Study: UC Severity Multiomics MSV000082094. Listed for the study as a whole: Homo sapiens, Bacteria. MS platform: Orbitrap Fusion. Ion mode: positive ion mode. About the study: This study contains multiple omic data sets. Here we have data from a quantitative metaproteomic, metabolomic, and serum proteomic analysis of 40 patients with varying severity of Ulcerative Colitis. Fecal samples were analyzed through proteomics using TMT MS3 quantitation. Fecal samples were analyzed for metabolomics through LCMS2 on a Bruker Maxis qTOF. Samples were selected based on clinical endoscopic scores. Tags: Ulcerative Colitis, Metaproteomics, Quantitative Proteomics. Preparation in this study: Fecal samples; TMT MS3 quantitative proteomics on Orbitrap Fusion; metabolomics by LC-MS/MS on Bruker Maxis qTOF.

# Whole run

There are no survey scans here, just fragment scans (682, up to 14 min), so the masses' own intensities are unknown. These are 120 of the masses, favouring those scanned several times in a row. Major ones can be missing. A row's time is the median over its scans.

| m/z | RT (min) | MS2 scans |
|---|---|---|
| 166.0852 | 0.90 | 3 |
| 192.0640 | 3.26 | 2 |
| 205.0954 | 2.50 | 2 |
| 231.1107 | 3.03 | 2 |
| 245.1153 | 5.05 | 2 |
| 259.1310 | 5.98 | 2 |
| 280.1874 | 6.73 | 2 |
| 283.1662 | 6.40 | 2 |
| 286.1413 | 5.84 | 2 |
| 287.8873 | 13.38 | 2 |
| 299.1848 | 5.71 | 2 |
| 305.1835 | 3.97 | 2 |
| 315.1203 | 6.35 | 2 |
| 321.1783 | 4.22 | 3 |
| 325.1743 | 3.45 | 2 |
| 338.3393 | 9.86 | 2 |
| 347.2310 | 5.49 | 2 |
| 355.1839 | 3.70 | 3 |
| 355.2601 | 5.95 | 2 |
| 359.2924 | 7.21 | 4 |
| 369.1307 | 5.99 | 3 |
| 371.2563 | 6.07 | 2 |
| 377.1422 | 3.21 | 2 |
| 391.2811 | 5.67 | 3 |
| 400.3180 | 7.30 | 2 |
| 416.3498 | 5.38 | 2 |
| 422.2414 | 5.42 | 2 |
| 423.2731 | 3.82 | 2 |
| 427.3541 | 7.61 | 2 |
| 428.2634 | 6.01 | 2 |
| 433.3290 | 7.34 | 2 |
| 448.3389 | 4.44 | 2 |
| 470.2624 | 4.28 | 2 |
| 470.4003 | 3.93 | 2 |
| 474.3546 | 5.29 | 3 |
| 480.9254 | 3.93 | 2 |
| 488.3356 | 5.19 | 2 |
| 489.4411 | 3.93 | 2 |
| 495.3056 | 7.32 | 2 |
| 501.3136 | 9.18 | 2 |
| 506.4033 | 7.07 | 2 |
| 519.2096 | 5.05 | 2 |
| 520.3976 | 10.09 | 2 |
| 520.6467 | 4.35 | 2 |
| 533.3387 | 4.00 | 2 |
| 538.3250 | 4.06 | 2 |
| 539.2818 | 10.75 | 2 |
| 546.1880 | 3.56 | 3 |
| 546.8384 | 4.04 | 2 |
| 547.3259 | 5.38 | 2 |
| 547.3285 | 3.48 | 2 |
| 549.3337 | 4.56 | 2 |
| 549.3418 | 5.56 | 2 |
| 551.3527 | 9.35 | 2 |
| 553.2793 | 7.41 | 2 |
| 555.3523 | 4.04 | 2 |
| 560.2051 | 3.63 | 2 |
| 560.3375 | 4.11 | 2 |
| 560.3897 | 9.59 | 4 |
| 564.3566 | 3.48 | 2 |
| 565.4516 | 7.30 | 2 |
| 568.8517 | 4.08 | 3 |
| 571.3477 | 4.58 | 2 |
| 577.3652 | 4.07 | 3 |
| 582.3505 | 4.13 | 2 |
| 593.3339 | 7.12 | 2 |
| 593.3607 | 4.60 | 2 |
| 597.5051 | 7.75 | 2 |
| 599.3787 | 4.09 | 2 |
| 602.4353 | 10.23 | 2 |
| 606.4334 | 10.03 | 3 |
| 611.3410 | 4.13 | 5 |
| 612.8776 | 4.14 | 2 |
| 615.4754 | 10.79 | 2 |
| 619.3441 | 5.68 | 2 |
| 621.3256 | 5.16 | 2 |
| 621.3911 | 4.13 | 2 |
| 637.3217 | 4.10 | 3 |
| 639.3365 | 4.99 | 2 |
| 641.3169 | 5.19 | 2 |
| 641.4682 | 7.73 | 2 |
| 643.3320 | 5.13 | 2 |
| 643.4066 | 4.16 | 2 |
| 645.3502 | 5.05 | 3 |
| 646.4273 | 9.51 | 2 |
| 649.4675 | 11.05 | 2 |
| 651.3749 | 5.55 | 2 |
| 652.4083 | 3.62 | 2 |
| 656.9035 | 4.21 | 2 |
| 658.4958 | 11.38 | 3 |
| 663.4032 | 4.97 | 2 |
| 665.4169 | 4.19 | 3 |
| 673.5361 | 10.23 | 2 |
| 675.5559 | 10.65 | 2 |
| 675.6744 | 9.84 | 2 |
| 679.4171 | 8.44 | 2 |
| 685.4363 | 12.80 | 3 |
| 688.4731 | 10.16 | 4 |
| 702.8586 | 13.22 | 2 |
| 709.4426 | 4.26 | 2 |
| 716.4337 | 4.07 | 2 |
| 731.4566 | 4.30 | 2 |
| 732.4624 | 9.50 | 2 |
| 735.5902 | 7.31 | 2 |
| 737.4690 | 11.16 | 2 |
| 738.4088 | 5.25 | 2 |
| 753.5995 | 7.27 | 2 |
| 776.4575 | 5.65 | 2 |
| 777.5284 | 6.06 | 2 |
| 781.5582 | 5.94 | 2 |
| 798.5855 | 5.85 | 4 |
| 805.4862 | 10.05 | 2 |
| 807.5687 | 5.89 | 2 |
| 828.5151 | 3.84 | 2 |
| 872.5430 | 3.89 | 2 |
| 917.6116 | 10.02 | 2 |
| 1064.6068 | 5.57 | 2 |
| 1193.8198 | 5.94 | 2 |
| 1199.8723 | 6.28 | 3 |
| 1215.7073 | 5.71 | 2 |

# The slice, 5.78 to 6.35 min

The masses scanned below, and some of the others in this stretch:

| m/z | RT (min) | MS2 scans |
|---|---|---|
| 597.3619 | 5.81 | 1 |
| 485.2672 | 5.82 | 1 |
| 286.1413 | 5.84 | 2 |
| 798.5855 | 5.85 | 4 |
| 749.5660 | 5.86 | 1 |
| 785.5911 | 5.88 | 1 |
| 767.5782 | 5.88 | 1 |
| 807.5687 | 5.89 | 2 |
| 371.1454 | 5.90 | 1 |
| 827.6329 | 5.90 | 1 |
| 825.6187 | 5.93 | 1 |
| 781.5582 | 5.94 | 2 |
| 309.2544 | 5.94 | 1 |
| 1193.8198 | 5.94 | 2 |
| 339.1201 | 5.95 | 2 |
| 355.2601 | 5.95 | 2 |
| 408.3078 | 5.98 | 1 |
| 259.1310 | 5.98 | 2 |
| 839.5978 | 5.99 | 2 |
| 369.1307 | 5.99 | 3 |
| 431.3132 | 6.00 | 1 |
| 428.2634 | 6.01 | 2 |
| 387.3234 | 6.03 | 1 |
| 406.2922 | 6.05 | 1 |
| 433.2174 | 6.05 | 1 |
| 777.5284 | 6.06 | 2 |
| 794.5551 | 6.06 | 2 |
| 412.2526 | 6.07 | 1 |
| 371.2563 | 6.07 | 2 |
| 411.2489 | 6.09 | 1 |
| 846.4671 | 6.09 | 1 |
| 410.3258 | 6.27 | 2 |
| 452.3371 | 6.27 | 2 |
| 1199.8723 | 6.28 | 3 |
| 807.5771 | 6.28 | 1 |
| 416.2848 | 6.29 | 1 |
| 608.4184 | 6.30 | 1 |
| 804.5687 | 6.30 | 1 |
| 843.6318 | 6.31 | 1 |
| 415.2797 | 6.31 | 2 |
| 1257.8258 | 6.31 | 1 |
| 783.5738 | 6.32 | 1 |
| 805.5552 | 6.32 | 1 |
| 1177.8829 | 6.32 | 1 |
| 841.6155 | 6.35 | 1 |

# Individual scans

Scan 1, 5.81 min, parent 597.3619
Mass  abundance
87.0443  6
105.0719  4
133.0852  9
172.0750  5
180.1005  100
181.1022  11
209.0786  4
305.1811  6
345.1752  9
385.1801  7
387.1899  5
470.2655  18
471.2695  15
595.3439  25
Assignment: [M+H]+ of C33H48N4O6; best candidate, uncertain: Stercobilinogen, CCC1C(=O)NC(Cc2[nH]c(Cc3[nH]c(CC4NC(=O)C(C)C4CC)c(C)c3CCC(=O)O)c(CCC(=O)O)c2C)C1C.
Chance of each structure for C33H48N4O6 [M+H]+:
Stercobilinogen, CCC1C(=O)NC(Cc2[nH]c(Cc3[nH]c(CC4NC(=O)C(C)C4CC)c(C)c3CCC(=O)O)c(CCC(=O)O)c2C)C1C, p=0.67
not listed, p=0.33
Fragment ions:
87.0443 C4H7O2+
172.0750 C11H10NO+
180.1005 C10H14NO2+
305.1811 C12H25N4O5+
345.1752 C14H25N4O6+
387.1899 C21H27N2O5+
471.2695 C28H39O6+

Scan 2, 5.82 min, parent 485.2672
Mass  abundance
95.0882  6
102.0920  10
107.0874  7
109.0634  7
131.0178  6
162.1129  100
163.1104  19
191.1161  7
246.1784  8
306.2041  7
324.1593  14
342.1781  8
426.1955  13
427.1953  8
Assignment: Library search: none. Formula: undetermined. Neutral losses: C3H9N to 426.1955. Fragments with one fitting formula: 102.0920 C5H12NO+.

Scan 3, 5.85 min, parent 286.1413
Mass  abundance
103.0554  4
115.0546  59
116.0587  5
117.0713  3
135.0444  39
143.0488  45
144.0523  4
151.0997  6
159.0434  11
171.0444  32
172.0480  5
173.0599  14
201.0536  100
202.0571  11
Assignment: Putatively Piperine (C17H19NO3, [M+H]+): O=C(C=CC=Cc1ccc2c(c1)OCO2)N1CCCCC1. (Alkaloids and derivatives).
Fragment ions:
115.0546 C9H7+
135.0444 C8H7O2+
143.0488 C10H7O+
159.0434 C10H7O2+
171.0444 C11H7O2+
173.0599 C11H9O2+ (*C=CC=Cc1ccc2c(c1)OCO2)
201.0536 C12H9O3+ (*C(=O)C=CC=Cc1ccc2c(c1)OCO2)

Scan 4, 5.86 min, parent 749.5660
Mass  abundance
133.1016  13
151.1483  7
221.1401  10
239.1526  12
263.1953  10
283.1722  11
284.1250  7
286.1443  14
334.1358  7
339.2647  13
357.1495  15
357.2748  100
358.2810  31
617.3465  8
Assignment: Tentative composition C48H77O6+.
Fragment ions:
133.1016 C10H13+
151.1483 C11H19+
339.2647 C24H35O+
357.1495 C24H21O3+
357.2748 C24H37O2+

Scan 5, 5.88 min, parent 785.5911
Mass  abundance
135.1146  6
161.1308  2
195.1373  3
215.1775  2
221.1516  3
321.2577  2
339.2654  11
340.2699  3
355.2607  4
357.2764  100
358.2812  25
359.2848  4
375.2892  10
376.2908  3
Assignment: Composition C48H81O8+; not identified further. Likely class: Steroids and steroid derivatives.
Fragment ions:
339.2654 C24H35O+
357.2764 C24H37O2+
375.2892 C24H39O3+

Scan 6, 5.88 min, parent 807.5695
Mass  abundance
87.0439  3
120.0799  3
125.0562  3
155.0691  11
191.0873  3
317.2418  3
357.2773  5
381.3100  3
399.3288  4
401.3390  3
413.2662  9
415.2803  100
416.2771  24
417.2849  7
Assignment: Composition C48H80NaO8+; not identified further. Likely class: Steroids and steroid derivatives.
Fragment ions:
155.0691 C8H11O3+

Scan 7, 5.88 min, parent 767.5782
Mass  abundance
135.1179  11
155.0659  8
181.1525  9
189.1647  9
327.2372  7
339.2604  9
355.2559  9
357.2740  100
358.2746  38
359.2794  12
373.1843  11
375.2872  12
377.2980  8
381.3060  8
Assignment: Ion C48H79O7+, likely [M+H]+ of C48H78O7; structure open. Likely class: Steroids and steroid derivatives.
Chance of each structure for C48H78O7 [M+H]+:
CC(CCC(=O)OC1CCC2(C)C(C1)CC(O)C1C2CCC2(C)C(C(C)CCC(=O)O)CCC12)C1CCC2C3C(O)CC4CC(O)CCC4(C)C3CCC12C, p=0.15
CC(CCC(=O)OC1CCC2(C)C(CCC3C2CC(O)C2(C)C(C(C)CCC(=O)O)CCC32)C1)C1CCC2C3CCC4CC(O)CCC4(C)C3CC(O)C12C, p=0.04
not listed, p=0.81
Fragment ions:
189.1647 C14H21+
357.2740 C24H37O2+
375.2872 C24H39O3+

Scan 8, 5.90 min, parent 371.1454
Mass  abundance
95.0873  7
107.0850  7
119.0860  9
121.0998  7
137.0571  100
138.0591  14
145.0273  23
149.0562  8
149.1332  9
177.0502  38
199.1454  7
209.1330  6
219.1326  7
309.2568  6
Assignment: Tentative composition C21H23O6+. Much of the strong signal is not assigned to this ion.

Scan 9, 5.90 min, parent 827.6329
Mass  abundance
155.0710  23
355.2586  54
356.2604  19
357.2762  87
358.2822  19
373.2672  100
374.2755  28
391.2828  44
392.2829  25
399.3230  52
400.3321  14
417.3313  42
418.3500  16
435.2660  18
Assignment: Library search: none. Formula: undetermined.

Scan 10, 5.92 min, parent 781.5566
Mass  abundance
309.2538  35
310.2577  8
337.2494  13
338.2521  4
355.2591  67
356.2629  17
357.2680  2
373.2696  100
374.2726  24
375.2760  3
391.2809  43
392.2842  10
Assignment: Composition C48H77O8+; not identified further.
Fragment ions:
309.2538 C23H33+
337.2494 C24H33O+
355.2591 C24H35O2+
373.2696 C24H37O3+
391.2809 C24H39O4+

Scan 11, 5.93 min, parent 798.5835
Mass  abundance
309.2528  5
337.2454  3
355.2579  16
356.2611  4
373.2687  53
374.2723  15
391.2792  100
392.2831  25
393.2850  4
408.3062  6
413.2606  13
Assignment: Tentative composition C48H80NO8+. Another ion of the same compound would help confirm this.
Fragment ions:
373.2687 C24H37O3+
391.2792 C24H39O4+

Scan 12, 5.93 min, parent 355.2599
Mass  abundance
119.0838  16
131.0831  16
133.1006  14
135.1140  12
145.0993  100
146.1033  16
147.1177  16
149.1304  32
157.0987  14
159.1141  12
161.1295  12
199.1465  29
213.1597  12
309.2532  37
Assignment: [M+H-2H2O]+ of C24H38O4; best candidate, uncertain: 12-Ketolithocholic acid, CC(CCC(=O)O)C1CCC2C3CCC4CC(O)CCC4(C)C3CC(=O)C12C. Likely class: Steroids and steroid derivatives.
Chance of each structure for C24H38O4 [M+H-2H2O]+:
12-Ketolithocholic acid, CC(CCC(=O)O)C1CCC2C3CCC4CC(O)CCC4(C)C3CC(=O)C12C, p=0.68
not listed, p=0.32
Fragment ions:
119.0838 C9H11+
133.1006 C10H13+
145.0993 C11H13+
147.1177 C11H15+
149.1304 C11H17+
199.1465 C15H19+

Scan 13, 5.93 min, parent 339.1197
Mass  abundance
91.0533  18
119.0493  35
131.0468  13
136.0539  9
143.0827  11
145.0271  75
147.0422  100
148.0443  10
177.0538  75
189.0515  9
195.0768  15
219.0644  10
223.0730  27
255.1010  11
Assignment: [M+H]+ of C20H18O5. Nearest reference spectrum Demethoxycurcumin, COc1cc(C=CC(=O)CC(=O)C=Cc2ccc(O)cc2)ccc1O; the fit is partial, so an isomer is as likely.
Fragment ions:
119.0493 C8H7O+
145.0271 C9H5O2+
147.0422 C9H7O2+
177.0538 C10H9O3+
219.0644 C12H11O4+
223.0730 C15H11O2+
255.1010 C16H15O3+

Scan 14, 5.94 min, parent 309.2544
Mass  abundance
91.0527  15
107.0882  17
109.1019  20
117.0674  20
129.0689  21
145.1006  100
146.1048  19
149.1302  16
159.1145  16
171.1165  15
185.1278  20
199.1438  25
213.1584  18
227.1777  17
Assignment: Tentative composition C23H33+. Possibly formed in the source.
Fragment ions:
91.0527 C7H7+
109.1019 C8H13+
129.0689 C10H9+
145.1006 C11H13+
171.1165 C13H15+
227.1777 C17H23+

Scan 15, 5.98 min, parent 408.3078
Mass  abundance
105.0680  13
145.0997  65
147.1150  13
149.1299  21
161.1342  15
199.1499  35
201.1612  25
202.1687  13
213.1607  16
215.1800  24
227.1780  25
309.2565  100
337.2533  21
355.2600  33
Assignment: Appears at about the same time as scan 12, and together they fit one molecule, C24H38O4, as [M+H-2H2O]+ there and [M+NH4]+ here. [M+NH4]+ of C24H38O4; best candidate, uncertain: 12-Ketolithocholic acid, CC(CCC(=O)O)C1CCC2C3CCC4CC(O)CCC4(C)C3CC(=O)C12C. Likely class: Steroids and steroid derivatives.
Chance of each structure for C24H38O4 [M+NH4]+:
12-Ketolithocholic acid, CC(CCC(=O)O)C1CCC2C3CCC4CC(O)CCC4(C)C3CC(=O)C12C, p=0.55
7beta-Hydroxy-12-oxo-5beta-cholan-24-oic Acid, CC(CCC(=O)O)C1CCC2C3C(O)CC4CCCCC4(C)C3CC(=O)C12C, p=0.07
3a,7k-chenodeoxy-cholic-acid, CC(CCC(=O)O)C1CCC2C3C(=O)CC4CC(O)CCC4(C)C3CCC12C, p=0.06
not listed, p=0.32
Fragment ions:
105.0680 C8H9+
145.0997 C11H13+
147.1150 C11H15+
201.1612 C15H21+
215.1800 C16H23+
309.2565 C23H33+
337.2533 C24H33O+
355.2600 C24H35O2+

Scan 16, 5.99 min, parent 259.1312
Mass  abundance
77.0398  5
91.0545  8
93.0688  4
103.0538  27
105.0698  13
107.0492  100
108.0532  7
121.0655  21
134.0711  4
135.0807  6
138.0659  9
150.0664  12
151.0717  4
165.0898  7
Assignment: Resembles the [M+H]+ spectrum of Dihydroresveratrol (Oc1ccc(CCc2cc(O)cc(O)c2)cc1, m/z 231.1016); the precursor differs by +C2H4. Likely C16H18O3, observed as [M+H]+. The formula is firmer than the structure.
Fragment ions:
91.0545 C7H7+
93.0688 C7H9+
103.0538 C8H7+
105.0698 C8H9+
107.0492 C7H7O+
121.0655 C8H9O+
135.0807 C9H11O+
165.0898 C10H13O2+

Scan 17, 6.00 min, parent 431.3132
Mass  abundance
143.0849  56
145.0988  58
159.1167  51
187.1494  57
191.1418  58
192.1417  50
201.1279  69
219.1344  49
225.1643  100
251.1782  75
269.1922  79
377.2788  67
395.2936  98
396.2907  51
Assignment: Composition C27H43O4+; not identified further.

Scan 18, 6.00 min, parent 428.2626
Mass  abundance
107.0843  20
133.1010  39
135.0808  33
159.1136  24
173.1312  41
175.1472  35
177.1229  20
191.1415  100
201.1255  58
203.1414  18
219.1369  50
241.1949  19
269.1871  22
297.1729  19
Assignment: [M+NH4]+ of C22H34O7. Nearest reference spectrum Forskolin, C1(C)(C)CCC(O)C2(C)C1C(O)C(OC(C)=O)C1(C)OC(C)(C=C)CC(=O)C12O; the fit is partial, so an isomer is as likely.
Fragment ions:
107.0843 C8H11+
133.1010 C10H13+
135.0808 C9H11O+
173.1312 C13H17+
175.1472 C13H19+
191.1415 C13H19O+
201.1255 C14H17O+
203.1414 C14H19O+
219.1369 C14H19O2+
269.1871 C19H25O+

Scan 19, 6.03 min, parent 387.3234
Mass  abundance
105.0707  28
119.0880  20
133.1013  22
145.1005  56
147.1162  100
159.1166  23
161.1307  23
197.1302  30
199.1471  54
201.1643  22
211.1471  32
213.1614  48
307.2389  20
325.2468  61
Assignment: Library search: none. Formula: undetermined. Fragments with one fitting formula: 159.1166 C12H15+, 147.1162 C11H15+, 145.1005 C11H13+, 133.1013 C10H13+.

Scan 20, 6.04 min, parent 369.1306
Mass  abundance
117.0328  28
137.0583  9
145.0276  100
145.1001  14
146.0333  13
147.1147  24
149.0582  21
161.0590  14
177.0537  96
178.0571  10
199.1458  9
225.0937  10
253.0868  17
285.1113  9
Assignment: Level 3: C21H20O6 | [M+H]+ | curcumin or isomer | COc1cc(C=CC(=O)CC(=O)C=Cc2ccc(O)c(OC)c2)ccc1O.
Fragment ions:
117.0328 C8H5O+
137.0583 C8H9O2+
145.0276 C9H5O2+
149.0582 C9H9O2+
161.0590 C10H9O2+
177.0537 C10H9O3+
253.0868 C16H13O3+
285.1113 C17H17O4+

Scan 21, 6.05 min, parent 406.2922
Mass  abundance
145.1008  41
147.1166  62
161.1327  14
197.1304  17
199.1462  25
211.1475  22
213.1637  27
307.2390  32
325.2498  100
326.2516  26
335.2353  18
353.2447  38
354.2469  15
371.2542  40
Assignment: Ion C24H40NO4+, likely [M+NH4]+ of C24H36O4; structure open. Likely class: Steroids and steroid derivatives.
Chance of each structure:
3,12-Diketocholanic acid, CC(CCC(=O)O)C1CCC2C3CCC4CC(=O)CCC4(C)C3CC(=O)C12C as [M+NH4]+, p=0.49
CC(CCC(N)=O)C1CCC2C3C(O)CC4CC(O)CCC4(C)C3CC(=O)C12C as [M+H]+, p=0.04
7,12-Dioxo-5beta-cholan-24-oic acid, CC(CCC(=O)O)C1CCC2C3C(=O)CC4CCCCC4(C)C3CC(=O)C12C as [M+NH4]+, p=0.03
not listed, p=0.44
Fragment ions:
145.1008 C11H13+
147.1166 C11H15+
161.1327 C12H17+
197.1304 C15H17+
199.1462 C15H19+
211.1475 C16H19+
213.1637 C16H21+
307.2390 C23H31+
325.2498 C23H33O+
335.2353 C24H31O+
353.2447 C24H33O2+
371.2542 C24H35O3+

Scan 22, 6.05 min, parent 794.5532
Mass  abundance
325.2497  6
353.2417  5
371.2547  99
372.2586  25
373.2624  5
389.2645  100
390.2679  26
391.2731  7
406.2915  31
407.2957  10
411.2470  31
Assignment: Comes out with scan 21, and the two masses fit one molecule, C24H36O4, as [M+NH4]+ there and [2M+NH4]+ here. That would make the ion C48H76NO8+.
Fragment ions:
325.2497 C23H33O+
371.2547 C24H35O3+
389.2645 C24H37O4+
406.2915 C24H40NO4+

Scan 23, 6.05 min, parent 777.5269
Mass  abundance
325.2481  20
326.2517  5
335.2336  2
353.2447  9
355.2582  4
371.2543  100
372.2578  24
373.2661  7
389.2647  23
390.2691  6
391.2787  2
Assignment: Comes out with scan 21, and together they fit one molecule, C24H36O4, as [M+NH4]+ there and [2M+H]+ here. That would make the ion C48H73O8+.
Fragment ions:
353.2447 C24H33O2+
371.2543 C24H35O3+
389.2647 C24H37O4+

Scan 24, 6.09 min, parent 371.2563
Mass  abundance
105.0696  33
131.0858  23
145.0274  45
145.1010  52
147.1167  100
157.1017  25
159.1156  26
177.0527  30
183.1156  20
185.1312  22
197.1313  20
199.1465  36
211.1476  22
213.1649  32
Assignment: Comes out with scan 21, and together they fit one molecule, C24H36O4, as [M+NH4]+ there and [M+H-H2O]+ here. That would make the ion C24H35O3+.
Fragment ions:
105.0696 C8H9+
131.0858 C10H11+
145.0274 C9H5O2+
145.1010 C11H13+
147.1167 C11H15+
157.1017 C12H13+
159.1156 C12H15+
177.0527 C10H9O3+
183.1156 C14H15+
185.1312 C14H17+
197.1313 C15H17+
199.1465 C15H19+
211.1476 C16H19+
213.1649 C16H21+

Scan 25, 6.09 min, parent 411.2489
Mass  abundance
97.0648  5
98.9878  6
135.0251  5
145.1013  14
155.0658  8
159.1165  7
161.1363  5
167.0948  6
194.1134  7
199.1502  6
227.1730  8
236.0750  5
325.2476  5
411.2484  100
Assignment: Elutes with scan 21, and together they fit one molecule, C24H36O4, as [M+NH4]+ there and [M+Na]+ here. So this ion is probably C24H36NaO4+.

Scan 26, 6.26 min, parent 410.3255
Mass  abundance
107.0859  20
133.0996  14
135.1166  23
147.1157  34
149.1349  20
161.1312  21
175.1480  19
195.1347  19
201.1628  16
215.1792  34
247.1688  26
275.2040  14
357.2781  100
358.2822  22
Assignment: Tentative: Deoxycholic acid (C24H40O4, [M+NH4]+), CC(CCC(=O)O)C1CCC2C3CCC4CC(O)CCC4(C)C3CC(O)C12C, or a close isomer. Could also be ChenoDeoxyCholic acid (CC(CCC(=O)O)C1CCC2C3C(O)CC4CC(O)CCC4(C)C3CCC12C). Class: Lipids and lipid-like molecules > Steroids and steroid derivatives.
Fragment ions:
107.0859 C8H11+
133.0996 C10H13+
135.1166 C10H15+
147.1157 C11H15+
161.1312 C12H17+
175.1480 C13H19+
201.1628 C15H21+
215.1792 C16H23+
357.2781 C24H37O2+

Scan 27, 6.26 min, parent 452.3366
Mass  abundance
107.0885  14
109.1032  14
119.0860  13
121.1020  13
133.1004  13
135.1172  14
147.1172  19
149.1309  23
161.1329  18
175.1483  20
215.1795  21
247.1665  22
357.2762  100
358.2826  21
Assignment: Tentatively CC(=O)OC1CCC2(C)C(CCC3C2CC(O)C2(C)C(C(C)CCC(=O)O)CCC32)C1 or a related isomer (C26H42O5, [M+NH4]+).
Chance of each structure for C26H42O5 [M+NH4]+:
CC(=O)OC1CCC2(C)C(CCC3C2CC(O)C2(C)C(C(C)CCC(=O)O)CCC32)C1, p=0.30
CC(=O)OC1CC2C(CCC3CC(O)CCC32C)C2CCC(C(C)CCC(=O)O)C12C, p=0.13
CC(=O)OC1CCC2(C)C(C1)CC(O)C1C2CCC2(C)C(C(C)CCC(=O)O)CCC12, p=0.10
CC(=O)OC1CC2CC(O)CCC2(C)C2CCC3(C)C(C(C)CCC(=O)O)CCC3C12, p=0.05
CC(=O)OC1CCC2(C)C3CCC4(C)C(C(C)CCC(=O)O)CCC4C3CCC2(O)C1, p=0.05
not listed, p=0.37
Fragment ions:
119.0860 C9H11+
121.1020 C9H13+
133.1004 C10H13+
135.1172 C10H15+
147.1172 C11H15+
149.1309 C11H17+
161.1329 C12H17+
175.1483 C13H19+
215.1795 C16H23+
247.1665 C16H23O2+
357.2762 C24H37O2+

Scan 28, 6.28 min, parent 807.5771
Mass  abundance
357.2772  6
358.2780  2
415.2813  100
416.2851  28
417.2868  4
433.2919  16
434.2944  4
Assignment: Comes out with scan 26, and together they fit one molecule, C24H40O4, as [M+NH4]+ there and [2M+Na]+ here. The ion is then C48H80NaO8+.

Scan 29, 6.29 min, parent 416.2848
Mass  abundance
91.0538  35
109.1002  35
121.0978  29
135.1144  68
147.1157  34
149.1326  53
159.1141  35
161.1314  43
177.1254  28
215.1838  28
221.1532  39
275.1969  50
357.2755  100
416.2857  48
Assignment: Tentative composition C19H38N5O5+. This spectrum alone may not be enough to confirm it.
Fragment ions:
91.0538 C7H7+
109.1002 C8H13+
121.0978 C4H13N2O2+
147.1157 C11H15+
149.1326 C11H17+
161.1314 C12H17+
215.1838 C10H23N4O+
221.1532 C14H21O2+
416.2857 C19H38N5O5+ (precursor)

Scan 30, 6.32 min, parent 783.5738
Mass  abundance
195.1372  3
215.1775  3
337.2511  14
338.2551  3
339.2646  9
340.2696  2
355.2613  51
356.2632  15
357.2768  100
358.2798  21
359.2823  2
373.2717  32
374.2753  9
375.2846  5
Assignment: Tentatively CC(CCC(=O)O)C1CCC2C3C(O)CC4CC(OC(=O)CCC(C)C5CCC6C7C(O)CC8CC(O)CCC8(C)C7CC(O)C56C)CCC4(C)C3CCC12C or a related isomer (C48H78O8, [M+H]+).
Chance of each structure for C48H78O8 [M+H]+:
CC(CCC(=O)O)C1CCC2C3C(O)CC4CC(OC(=O)CCC(C)C5CCC6C7C(O)CC8CC(O)CCC8(C)C7CC(O)C56C)CCC4(C)C3CCC12C, p=0.38
CC(CCC(=O)OC1CCC2(C)C(C1)CC(O)C1C2CC(O)C2(C)C(C(C)CCC(=O)O)CCC12)C1CCC2C3CCC4CC(O)CCC4(C)C3CC(O)C12C, p=0.10
CC(CCC(=O)OC1CCC2(C)C(C1)CC(O)C1C2CC(O)C2(C)C(C(C)CCC(=O)O)CCC12)C1CCC2C3C(O)CC4CC(O)CCC4(C)C3CCC12C, p=0.07
not listed, p=0.45
Fragment ions:
337.2511 C24H33O+
339.2646 C24H35O+
355.2613 C24H35O2+
357.2768 C24H37O2+
373.2717 C24H37O3+
375.2846 C24H39O3+

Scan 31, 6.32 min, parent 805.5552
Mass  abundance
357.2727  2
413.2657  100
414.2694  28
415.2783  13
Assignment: Appears at about the same time as scan 30, and together they fit one molecule, C48H78O8, as [M+H]+ there and [M+Na]+ here. Tentatively CC(CCC(=O)O)C1CCC2C3C(O)CC4CC(OC(=O)CCC(C)C5CCC6C7C(O)CC8CC(O)CCC8(C)C7CC(O)C56C)CCC4(C)C3CCC12C or a related isomer (C48H78O8, [M+Na]+). Another ion of the same compound would help confirm this.
Fragment ions:
415.2783 C24H40NaO4+

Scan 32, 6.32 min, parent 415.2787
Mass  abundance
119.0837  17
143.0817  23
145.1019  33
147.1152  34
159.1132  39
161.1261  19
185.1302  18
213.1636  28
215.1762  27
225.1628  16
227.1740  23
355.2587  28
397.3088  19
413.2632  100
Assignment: Comes out with scan 26, and the two masses fit one molecule, C24H40O4, as [M+NH4]+ there and [M+Na]+ here. So this ion is probably C24H40NaO4+.
Fragment ions:
145.1019 C11H13+
213.1636 C16H21+
225.1628 C17H21+
355.2587 C22H36NaO2+

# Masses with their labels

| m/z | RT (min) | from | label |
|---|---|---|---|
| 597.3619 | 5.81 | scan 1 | tentatively Stercobilinogen, C33H48N4O6 [M+H]+ |
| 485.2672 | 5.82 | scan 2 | unknown |
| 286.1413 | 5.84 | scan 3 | putatively Piperine, C17H19NO3 [M+H]+ |
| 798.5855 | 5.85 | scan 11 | tentatively C48H80NO8+ |
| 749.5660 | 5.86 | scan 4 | tentatively C48H77O6+ |
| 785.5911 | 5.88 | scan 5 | C48H81O8+ |
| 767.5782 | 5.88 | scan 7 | probably C48H78O7 [M+H]+ |
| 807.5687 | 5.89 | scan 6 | C48H80NaO8+ |
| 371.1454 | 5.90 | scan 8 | tentatively C21H23O6+ (the spectrum may be mixed) |
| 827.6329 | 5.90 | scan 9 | unknown |
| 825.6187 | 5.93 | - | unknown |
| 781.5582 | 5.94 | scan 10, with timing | probably [2M+H]+ of the molecule that gives 408.3078 (tentatively 12-Ketolithocholic acid) |
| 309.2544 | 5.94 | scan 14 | tentatively C23H33+ |
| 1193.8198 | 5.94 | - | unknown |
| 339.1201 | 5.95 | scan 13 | tentatively Demethoxycurcumin or an isomer, C20H18O5 [M+H]+ |
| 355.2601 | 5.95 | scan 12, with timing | probably [M+H-2H2O]+ of the molecule that gives 408.3078 (tentatively 12-Ketolithocholic acid) |
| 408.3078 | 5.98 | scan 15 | tentatively 12-Ketolithocholic acid, C24H38O4 [M+NH4]+ |
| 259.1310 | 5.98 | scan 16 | probably C16H18O3 [M+H]+ |
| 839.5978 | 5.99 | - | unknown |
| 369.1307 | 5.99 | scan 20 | tentatively curcumin or an isomer, C21H20O6 [M+H]+ |
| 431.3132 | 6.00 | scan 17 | probably C27H43O4+ |
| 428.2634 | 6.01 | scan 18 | tentatively Forskolin or an isomer, C22H34O7 [M+NH4]+ |
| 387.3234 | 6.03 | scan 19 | unknown |
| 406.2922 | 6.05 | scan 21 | probably C24H36O4 [M+NH4]+ |
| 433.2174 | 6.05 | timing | probably [M+Na]+ of the molecule that gives 428.2634 (tentatively Forskolin or an isomer) |
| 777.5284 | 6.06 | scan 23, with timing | probably [2M+H]+ of the molecule that gives 406.2922 (C24H36O4) |
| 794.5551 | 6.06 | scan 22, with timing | probably [2M+NH4]+ of the molecule that gives 406.2922 (C24H36O4) |
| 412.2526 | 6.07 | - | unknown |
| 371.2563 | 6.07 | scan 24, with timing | probably [M+H-H2O]+ of the molecule that gives 406.2922 (C24H36O4) |
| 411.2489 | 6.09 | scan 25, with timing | probably [M+Na]+ of the molecule that gives 406.2922 (C24H36O4) |
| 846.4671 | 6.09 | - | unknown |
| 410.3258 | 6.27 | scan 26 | tentatively Deoxycholic acid or an isomer, C24H40O4 [M+NH4]+ |
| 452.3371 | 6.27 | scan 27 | tentatively CC(=O)OC1CCC2(C)C(CCC3C2CC(O)C2(C)C(C(C)CCC(=O)O)CCC32)C1 or an isomer, C26H42O5 [M+NH4]+ |
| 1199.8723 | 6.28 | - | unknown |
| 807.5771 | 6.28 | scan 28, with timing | probably [2M+Na]+ of the molecule that gives 410.3258 (tentatively Deoxycholic acid or an isomer) |
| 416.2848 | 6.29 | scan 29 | tentatively C19H38N5O5+ |
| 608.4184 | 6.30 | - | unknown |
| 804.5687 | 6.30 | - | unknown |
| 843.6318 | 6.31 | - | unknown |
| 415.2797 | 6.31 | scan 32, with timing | probably [M+Na]+ of the molecule that gives 410.3258 (tentatively Deoxycholic acid or an isomer) |
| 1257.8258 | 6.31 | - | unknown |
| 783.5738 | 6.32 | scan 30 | tentatively CC(CCC(=O)O)C1CCC2C3C(O)CC4CC(OC(=O)CCC(C)C5CCC6C7C(O)CC8CC(O)CCC8(C)C7CC(O)C56C)CCC4(C)C3CCC12C or an isomer, C48H78O8 [M+H]+ |
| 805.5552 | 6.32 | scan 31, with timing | probably [M+Na]+ of the molecule that gives 783.5738 (C48H78O8) |
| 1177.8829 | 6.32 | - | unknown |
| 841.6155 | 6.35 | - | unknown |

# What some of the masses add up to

- At 5.98 min, 3 masses probably come from one molecule, tentatively 12-Ketolithocholic acid (C24H38O4): 408.3078 [M+NH4]+, 355.2601 [M+H-2H2O]+ and 781.5582 [2M+H]+.
- At 6.01 min, 2 masses probably come from one molecule, tentatively Forskolin or an isomer (C22H34O7): 428.2634 [M+NH4]+ and 433.2174 [M+Na]+.
- At 6.05 min, 5 masses probably come from one molecule, C24H36O4: 406.2922 [M+NH4]+, 411.2489 [M+Na]+, 371.2563 [M+H-H2O]+, 777.5284 [2M+H]+ and 794.5551 [2M+NH4]+.
- At 6.27 min, 3 masses probably come from one molecule, tentatively Deoxycholic acid or an isomer (C24H40O4): 410.3258 [M+NH4]+, 415.2797 [M+Na]+ and 807.5771 [2M+Na]+.
- At 6.32 min, 2 masses probably come from one molecule, tentatively CC(CCC(=O)O)C1CCC2C3C(O)CC4CC(OC(=O)CCC(C)C5CCC6C7C(O)CC8CC(O)CCC8(C)C7CC(O)C56C)CCC4(C)C3CCC12C or an isomer (C48H78O8): 783.5738 [M+H]+ and 805.5552 [M+Na]+.